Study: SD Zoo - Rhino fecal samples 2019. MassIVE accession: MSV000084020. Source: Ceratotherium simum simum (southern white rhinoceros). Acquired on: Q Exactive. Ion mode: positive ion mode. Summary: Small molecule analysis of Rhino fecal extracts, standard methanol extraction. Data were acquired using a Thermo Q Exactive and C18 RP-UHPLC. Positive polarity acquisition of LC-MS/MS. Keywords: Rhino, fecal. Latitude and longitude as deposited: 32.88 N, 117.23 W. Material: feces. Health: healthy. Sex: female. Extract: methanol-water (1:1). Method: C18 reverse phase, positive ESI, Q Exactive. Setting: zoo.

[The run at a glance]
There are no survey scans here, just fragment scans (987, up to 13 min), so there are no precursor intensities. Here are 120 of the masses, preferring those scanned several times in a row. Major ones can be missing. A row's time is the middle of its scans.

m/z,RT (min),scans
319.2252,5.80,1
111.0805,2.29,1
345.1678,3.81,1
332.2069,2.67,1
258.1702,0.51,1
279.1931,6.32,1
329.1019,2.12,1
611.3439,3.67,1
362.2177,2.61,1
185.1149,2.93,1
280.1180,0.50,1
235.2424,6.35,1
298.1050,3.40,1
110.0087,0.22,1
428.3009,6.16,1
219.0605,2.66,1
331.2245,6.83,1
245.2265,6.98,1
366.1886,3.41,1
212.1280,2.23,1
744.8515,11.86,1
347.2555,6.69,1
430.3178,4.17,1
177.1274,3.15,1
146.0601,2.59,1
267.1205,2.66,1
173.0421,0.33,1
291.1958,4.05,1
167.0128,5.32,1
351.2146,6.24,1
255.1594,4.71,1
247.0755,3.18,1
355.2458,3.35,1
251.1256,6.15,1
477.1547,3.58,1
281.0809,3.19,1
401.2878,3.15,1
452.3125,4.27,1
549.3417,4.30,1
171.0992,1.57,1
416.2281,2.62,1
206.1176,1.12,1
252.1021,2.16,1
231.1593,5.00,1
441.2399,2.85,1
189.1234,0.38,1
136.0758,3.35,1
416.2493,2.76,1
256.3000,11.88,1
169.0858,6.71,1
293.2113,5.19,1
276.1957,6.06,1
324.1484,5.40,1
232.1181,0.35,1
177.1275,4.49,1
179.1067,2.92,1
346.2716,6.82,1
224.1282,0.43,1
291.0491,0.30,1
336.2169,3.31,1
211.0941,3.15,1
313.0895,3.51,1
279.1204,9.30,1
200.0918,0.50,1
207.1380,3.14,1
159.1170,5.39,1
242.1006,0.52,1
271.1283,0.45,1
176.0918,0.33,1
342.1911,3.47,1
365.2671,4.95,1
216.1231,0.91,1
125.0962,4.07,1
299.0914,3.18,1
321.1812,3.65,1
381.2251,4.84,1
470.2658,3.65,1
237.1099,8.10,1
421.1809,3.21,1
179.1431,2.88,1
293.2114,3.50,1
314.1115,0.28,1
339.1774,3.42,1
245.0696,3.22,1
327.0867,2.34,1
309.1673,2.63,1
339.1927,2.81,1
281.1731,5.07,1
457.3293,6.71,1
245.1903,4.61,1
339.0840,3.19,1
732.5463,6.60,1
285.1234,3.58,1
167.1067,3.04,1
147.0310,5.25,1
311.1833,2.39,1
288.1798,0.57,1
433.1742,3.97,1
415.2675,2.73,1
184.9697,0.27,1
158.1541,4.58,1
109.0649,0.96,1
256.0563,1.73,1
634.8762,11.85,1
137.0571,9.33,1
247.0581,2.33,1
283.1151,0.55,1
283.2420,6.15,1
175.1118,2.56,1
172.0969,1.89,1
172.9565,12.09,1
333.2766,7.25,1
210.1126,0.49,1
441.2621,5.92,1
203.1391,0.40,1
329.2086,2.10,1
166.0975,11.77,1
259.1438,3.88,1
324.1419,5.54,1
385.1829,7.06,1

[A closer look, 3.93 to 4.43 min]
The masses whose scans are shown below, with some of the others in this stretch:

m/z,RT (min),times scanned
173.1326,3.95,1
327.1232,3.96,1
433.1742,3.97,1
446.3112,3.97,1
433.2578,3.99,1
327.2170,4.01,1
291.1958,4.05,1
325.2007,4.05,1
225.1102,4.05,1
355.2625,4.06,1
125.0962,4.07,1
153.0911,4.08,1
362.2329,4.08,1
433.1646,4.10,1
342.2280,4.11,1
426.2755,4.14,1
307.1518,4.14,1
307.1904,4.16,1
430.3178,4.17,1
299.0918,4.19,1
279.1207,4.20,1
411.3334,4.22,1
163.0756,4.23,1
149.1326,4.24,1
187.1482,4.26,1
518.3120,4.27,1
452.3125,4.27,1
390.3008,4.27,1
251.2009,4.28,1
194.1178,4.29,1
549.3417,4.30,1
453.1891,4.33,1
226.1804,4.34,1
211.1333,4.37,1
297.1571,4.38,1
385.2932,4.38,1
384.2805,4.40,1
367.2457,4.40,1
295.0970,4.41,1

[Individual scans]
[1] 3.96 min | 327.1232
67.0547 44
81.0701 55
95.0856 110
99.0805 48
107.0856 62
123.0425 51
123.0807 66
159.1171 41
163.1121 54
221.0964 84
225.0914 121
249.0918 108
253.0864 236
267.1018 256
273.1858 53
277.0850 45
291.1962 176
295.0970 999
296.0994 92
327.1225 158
Composition C19H19O5+; not identified further. (p = 1.00).
Peaks: 327.1225 = C19H19O5+ (precursor); 295.0970 = C18H15O4+; 267.1018 = C17H15O3+; 253.0864 = C16H13O3+; 249.0918 = C17H13O2+; 225.0914 = C15H13O2+; 221.0964 = C16H13O+; 163.1121 = C11H15O+; 159.1171 = C12H15+; 123.0807 = C8H11O+; 107.0856 = C8H11+; 99.0805 = C6H11O+; 95.0856 = C7H11+; 81.0701 = C6H9+; 67.0547 = C5H7+

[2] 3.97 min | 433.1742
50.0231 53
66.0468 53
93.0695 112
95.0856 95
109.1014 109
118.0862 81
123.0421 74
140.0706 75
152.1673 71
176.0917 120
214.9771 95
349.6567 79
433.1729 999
Likely formula C23H26N2O5 ([M+Na]+, ion C23H26N2NaO5+). This ion alone may not settle the call. (p = 0.70).
Peaks: 433.1729 = C23H26N2NaO5+ (precursor); 176.0917 = C7H14NO4+; 140.0706 = C7H10NO2+; 123.0421 = C5H8NaO2+; 118.0862 = C5H12NO2+; 109.1014 = C8H13+; 95.0856 = C7H11+; 93.0695 = C7H9+

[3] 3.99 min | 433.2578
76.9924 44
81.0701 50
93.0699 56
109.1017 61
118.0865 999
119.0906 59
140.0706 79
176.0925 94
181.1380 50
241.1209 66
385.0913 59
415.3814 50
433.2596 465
Best ion formula, uncertain: C23H38NaO6+. This ion alone may not settle the call.

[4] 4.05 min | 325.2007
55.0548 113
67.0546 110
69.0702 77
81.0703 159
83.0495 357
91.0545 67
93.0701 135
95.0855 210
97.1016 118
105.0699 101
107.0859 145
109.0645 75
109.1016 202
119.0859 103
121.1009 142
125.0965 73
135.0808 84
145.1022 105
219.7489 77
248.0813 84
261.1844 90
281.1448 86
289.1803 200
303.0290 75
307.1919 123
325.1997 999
Composition C18H29O5+; not identified further. (p = 1.00).
Peaks: 325.1997 = C18H29O5+ (precursor); 289.1803 = C18H25O3+; 261.1844 = C17H25O2+; 145.1022 = C11H13+; 135.0808 = C9H11O+; 125.0965 = C8H13O+; 121.1009 = C9H13+; 119.0859 = C9H11+; 109.1016 = C8H13+; 109.0645 = C7H9O+; 107.0859 = C8H11+; 105.0699 = C8H9+; 97.1016 = C7H13+; 95.0855 = C7H11+; 93.0701 = C7H9+; 91.0545 = C7H7+; 83.0495 = C5H7O+; 81.0703 = C6H9+; 69.0702 = C5H9+; 67.0546 = C5H7+; 55.0548 = C4H7+

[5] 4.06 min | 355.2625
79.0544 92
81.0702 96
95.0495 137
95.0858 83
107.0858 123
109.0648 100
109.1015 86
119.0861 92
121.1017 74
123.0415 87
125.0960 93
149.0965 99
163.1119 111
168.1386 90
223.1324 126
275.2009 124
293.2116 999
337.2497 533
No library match. No confident formula. Fragments with one fitting formula: 163.1119 C11H15O+, 149.0965 C10H13O+, 125.0960 C8H13O+, 121.1017 C9H13+, 119.0861 C9H11+, 109.1015 C8H13+, 109.0648 C7H9O+, 107.0858 C8H11+, 95.0858 C7H11+, 95.0495 C6H7O+, 81.0702 C6H9+, 79.0544 C6H7+.

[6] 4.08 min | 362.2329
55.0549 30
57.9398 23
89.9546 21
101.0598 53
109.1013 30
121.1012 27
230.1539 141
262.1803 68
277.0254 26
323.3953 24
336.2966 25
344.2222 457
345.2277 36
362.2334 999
Best ion formula, uncertain: C21H32NO4+. (p = 0.52).
Peaks: 362.2334 = C21H32NO4+ (precursor); 344.2222 = C21H30NO3+; 262.1803 = C16H24NO2+; 230.1539 = C15H20NO+; 121.1012 = C9H13+; 109.1013 = C8H13+; 101.0598 = C5H9O2+; 55.0549 = C4H7+

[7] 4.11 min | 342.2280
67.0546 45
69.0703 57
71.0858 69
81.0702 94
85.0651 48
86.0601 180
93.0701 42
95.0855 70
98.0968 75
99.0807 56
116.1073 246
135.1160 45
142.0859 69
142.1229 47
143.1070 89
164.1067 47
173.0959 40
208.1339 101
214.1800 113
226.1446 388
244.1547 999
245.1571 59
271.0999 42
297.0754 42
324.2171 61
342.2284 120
Best ion formula, uncertain: C18H32NO5+. (p = 0.82).
Peaks: 342.2284 = C18H32NO5+ (precursor); 324.2171 = C18H30NO4+; 244.1547 = C12H22NO4+; 226.1446 = C12H20NO3+; 214.1800 = C12H24NO2+; 208.1339 = C12H18NO2+; 173.0959 = C12H13O+; 164.1067 = C10H14NO+; 143.1070 = C8H15O2+; 142.1229 = C8H16NO+; 142.0859 = C7H12NO2+; 135.1160 = C10H15+; 116.1073 = C6H14NO+; 99.0807 = C6H11O+; 98.0968 = C6H12N+; 95.0855 = C7H11+; 93.0701 = C7H9+; 86.0601 = C4H8NO+; 85.0651 = C5H9O+; 81.0702 = C6H9+; 71.0858 = C5H11+; 69.0703 = C5H9+; 67.0546 = C5H7+

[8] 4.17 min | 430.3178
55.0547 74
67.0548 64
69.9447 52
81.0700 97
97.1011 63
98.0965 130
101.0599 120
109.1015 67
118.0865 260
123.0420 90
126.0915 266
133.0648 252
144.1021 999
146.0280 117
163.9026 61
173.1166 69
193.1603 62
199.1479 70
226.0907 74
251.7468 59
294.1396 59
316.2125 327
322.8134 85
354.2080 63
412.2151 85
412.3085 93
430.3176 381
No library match. Tentative formulas, best first: C23H44NO6+ 0.56. The first would be C23H43NO6 as [M+H]+. If C23H44NO6+: assigned product ions: 316.2125 C16H30NO5+, 199.1479 C15H19+, 173.1166 C9H17O3+, 144.1021 C7H14NO2+, 133.0648 C9H9O+, 126.0915 C7H12NO+, 118.0865 C5H12NO2+, 109.1015 C8H13+, 101.0599 C5H9O2+, 98.0965 C6H12N+, 97.1011 C7H13+, 81.0700 C6H9+, 67.0548 C5H7+, 55.0547 C4H7+.

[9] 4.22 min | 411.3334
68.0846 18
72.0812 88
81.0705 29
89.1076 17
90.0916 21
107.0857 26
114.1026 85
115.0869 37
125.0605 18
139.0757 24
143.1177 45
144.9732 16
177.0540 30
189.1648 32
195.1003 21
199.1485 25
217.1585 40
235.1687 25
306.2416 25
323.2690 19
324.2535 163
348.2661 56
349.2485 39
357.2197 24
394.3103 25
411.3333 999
Likely formula C22H42N4O3 ([M+H]+, ion C22H43N4O3+). (p = 0.70).
Peaks: 411.3333 = C22H43N4O3+ (precursor); 324.2535 = C19H34NO3+; 323.2690 = C19H35N2O2+; 306.2416 = C17H30N4O+•; 235.1687 = C15H23O2+; 217.1585 = C15H21O+; 199.1485 = C15H19+; 195.1003 = C9H13N3O2+•; 189.1648 = C14H21+; 177.0540 = C10H9O3+; 143.1177 = C7H15N2O+; 139.0757 = C8H11O2+; 125.0605 = C7H9O2+; 115.0869 = C5H11N2O+; 114.1026 = C5H12N3+; 107.0857 = C8H11+; 90.0916 = C4H12NO+; 89.1076 = C4H13N2+; 81.0705 = C6H9+; 72.0812 = C4H10N+

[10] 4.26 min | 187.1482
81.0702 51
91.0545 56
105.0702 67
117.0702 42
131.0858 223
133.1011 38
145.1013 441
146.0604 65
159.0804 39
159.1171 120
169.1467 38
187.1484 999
Composition C14H19+; not identified further. (p = 1.00).
Peaks: 187.1484 = C14H19+ (precursor); 159.1171 = C12H15+; 145.1013 = C11H13+; 133.1011 = C10H13+; 131.0858 = C10H11+; 117.0702 = C9H9+; 105.0702 = C8H9+; 91.0545 = C7H7+; 81.0702 = C6H9+

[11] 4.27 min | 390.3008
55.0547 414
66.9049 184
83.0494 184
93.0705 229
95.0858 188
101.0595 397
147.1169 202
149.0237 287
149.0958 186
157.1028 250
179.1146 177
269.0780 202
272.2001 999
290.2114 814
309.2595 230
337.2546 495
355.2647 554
Best ion formula, uncertain: C24H40NO3+. (p = 0.79).
Peaks: 355.2647 = C24H35O2+; 290.2114 = C18H28NO2+; 149.0958 = C10H13O+; 149.0237 = C8H5O3+; 147.1169 = C11H15+; 101.0595 = C5H9O2+; 95.0858 = C7H11+; 93.0705 = C7H9+; 83.0494 = C5H7O+; 55.0547 = C4H7+

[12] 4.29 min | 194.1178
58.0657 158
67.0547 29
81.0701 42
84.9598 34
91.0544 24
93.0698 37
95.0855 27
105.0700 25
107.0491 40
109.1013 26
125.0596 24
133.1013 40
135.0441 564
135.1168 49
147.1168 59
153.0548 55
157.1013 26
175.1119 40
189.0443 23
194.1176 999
Composition C11H16NO2+; not identified further. (p = 1.00).
Peaks: 194.1176 = C11H16NO2+ (precursor); 135.1168 = C10H15+; 135.0441 = C8H7O2+; 133.1013 = C10H13+; 125.0596 = C7H9O2+; 109.1013 = C8H13+; 107.0491 = C7H7O+; 105.0700 = C8H9+; 95.0855 = C7H11+; 93.0698 = C7H9+; 91.0544 = C7H7+; 81.0701 = C6H9+; 67.0547 = C5H7+; 58.0657 = C3H8N+

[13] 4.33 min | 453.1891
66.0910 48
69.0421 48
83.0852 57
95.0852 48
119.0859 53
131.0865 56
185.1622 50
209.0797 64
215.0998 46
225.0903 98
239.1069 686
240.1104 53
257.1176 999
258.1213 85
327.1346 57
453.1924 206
Best ion formula, uncertain: C24H30NaO7+. (p = 0.63).
Peaks: 453.1924 = C24H30NaO7+ (precursor); 257.1176 = C16H17O3+; 239.1069 = C16H15O2+; 225.0903 = C15H13O2+; 209.0797 = C9H14NaO4+; 131.0865 = C10H11+; 119.0859 = C9H11+; 95.0852 = C7H11+; 83.0852 = C6H11+

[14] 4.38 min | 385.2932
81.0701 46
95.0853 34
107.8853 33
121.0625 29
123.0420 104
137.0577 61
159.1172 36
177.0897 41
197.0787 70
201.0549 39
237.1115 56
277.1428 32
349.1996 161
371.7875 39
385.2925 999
Best ion formula, uncertain: C20H42NaO5+. This ion alone may not settle the call. (p = 0.52).
Peaks: 385.2925 = C20H42NaO5+ (precursor); 159.1172 = C12H15+; 95.0853 = C7H11+; 81.0701 = C6H9+

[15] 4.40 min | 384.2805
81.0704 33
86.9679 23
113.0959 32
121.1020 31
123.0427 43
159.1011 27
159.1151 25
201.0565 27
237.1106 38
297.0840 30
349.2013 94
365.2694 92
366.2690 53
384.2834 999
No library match. No confident formula. Precursor loses H2O to 366.2690. Fragments with one fitting formula: 113.0959 C7H13O+, 81.0704 C6H9+.

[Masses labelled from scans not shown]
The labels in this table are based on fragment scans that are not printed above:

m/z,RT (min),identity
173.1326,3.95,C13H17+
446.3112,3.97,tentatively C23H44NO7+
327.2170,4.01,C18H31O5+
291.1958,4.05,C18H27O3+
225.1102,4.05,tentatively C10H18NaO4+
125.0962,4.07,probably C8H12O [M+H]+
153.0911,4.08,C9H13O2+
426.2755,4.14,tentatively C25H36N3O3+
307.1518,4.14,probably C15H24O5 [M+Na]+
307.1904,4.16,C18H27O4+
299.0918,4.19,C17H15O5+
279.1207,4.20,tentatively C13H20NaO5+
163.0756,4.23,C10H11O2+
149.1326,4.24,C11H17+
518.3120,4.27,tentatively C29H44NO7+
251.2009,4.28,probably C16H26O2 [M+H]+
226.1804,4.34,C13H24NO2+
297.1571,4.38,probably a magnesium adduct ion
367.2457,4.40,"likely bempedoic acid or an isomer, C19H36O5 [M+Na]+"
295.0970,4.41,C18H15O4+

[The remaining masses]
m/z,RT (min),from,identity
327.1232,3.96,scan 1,C19H19O5+
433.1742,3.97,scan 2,probably C23H26N2O5 [M+Na]+
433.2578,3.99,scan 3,tentatively C23H38NaO6+
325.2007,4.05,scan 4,C18H29O5+
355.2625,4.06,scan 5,no label
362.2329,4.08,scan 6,tentatively C21H32NO4+
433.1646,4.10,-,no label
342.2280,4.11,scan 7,tentatively C18H32NO5+
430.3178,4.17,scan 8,no label
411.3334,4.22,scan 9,probably C22H42N4O3 [M+H]+
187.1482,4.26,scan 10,C14H19+
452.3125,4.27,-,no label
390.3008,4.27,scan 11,tentatively C24H40NO3+
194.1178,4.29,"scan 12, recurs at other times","C11H16NO2+ (perhaps background, or a peak's tail)"
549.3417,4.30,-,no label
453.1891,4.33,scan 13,tentatively C24H30NaO7+
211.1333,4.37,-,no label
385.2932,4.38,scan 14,tentatively C20H42NaO5+
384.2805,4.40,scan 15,no label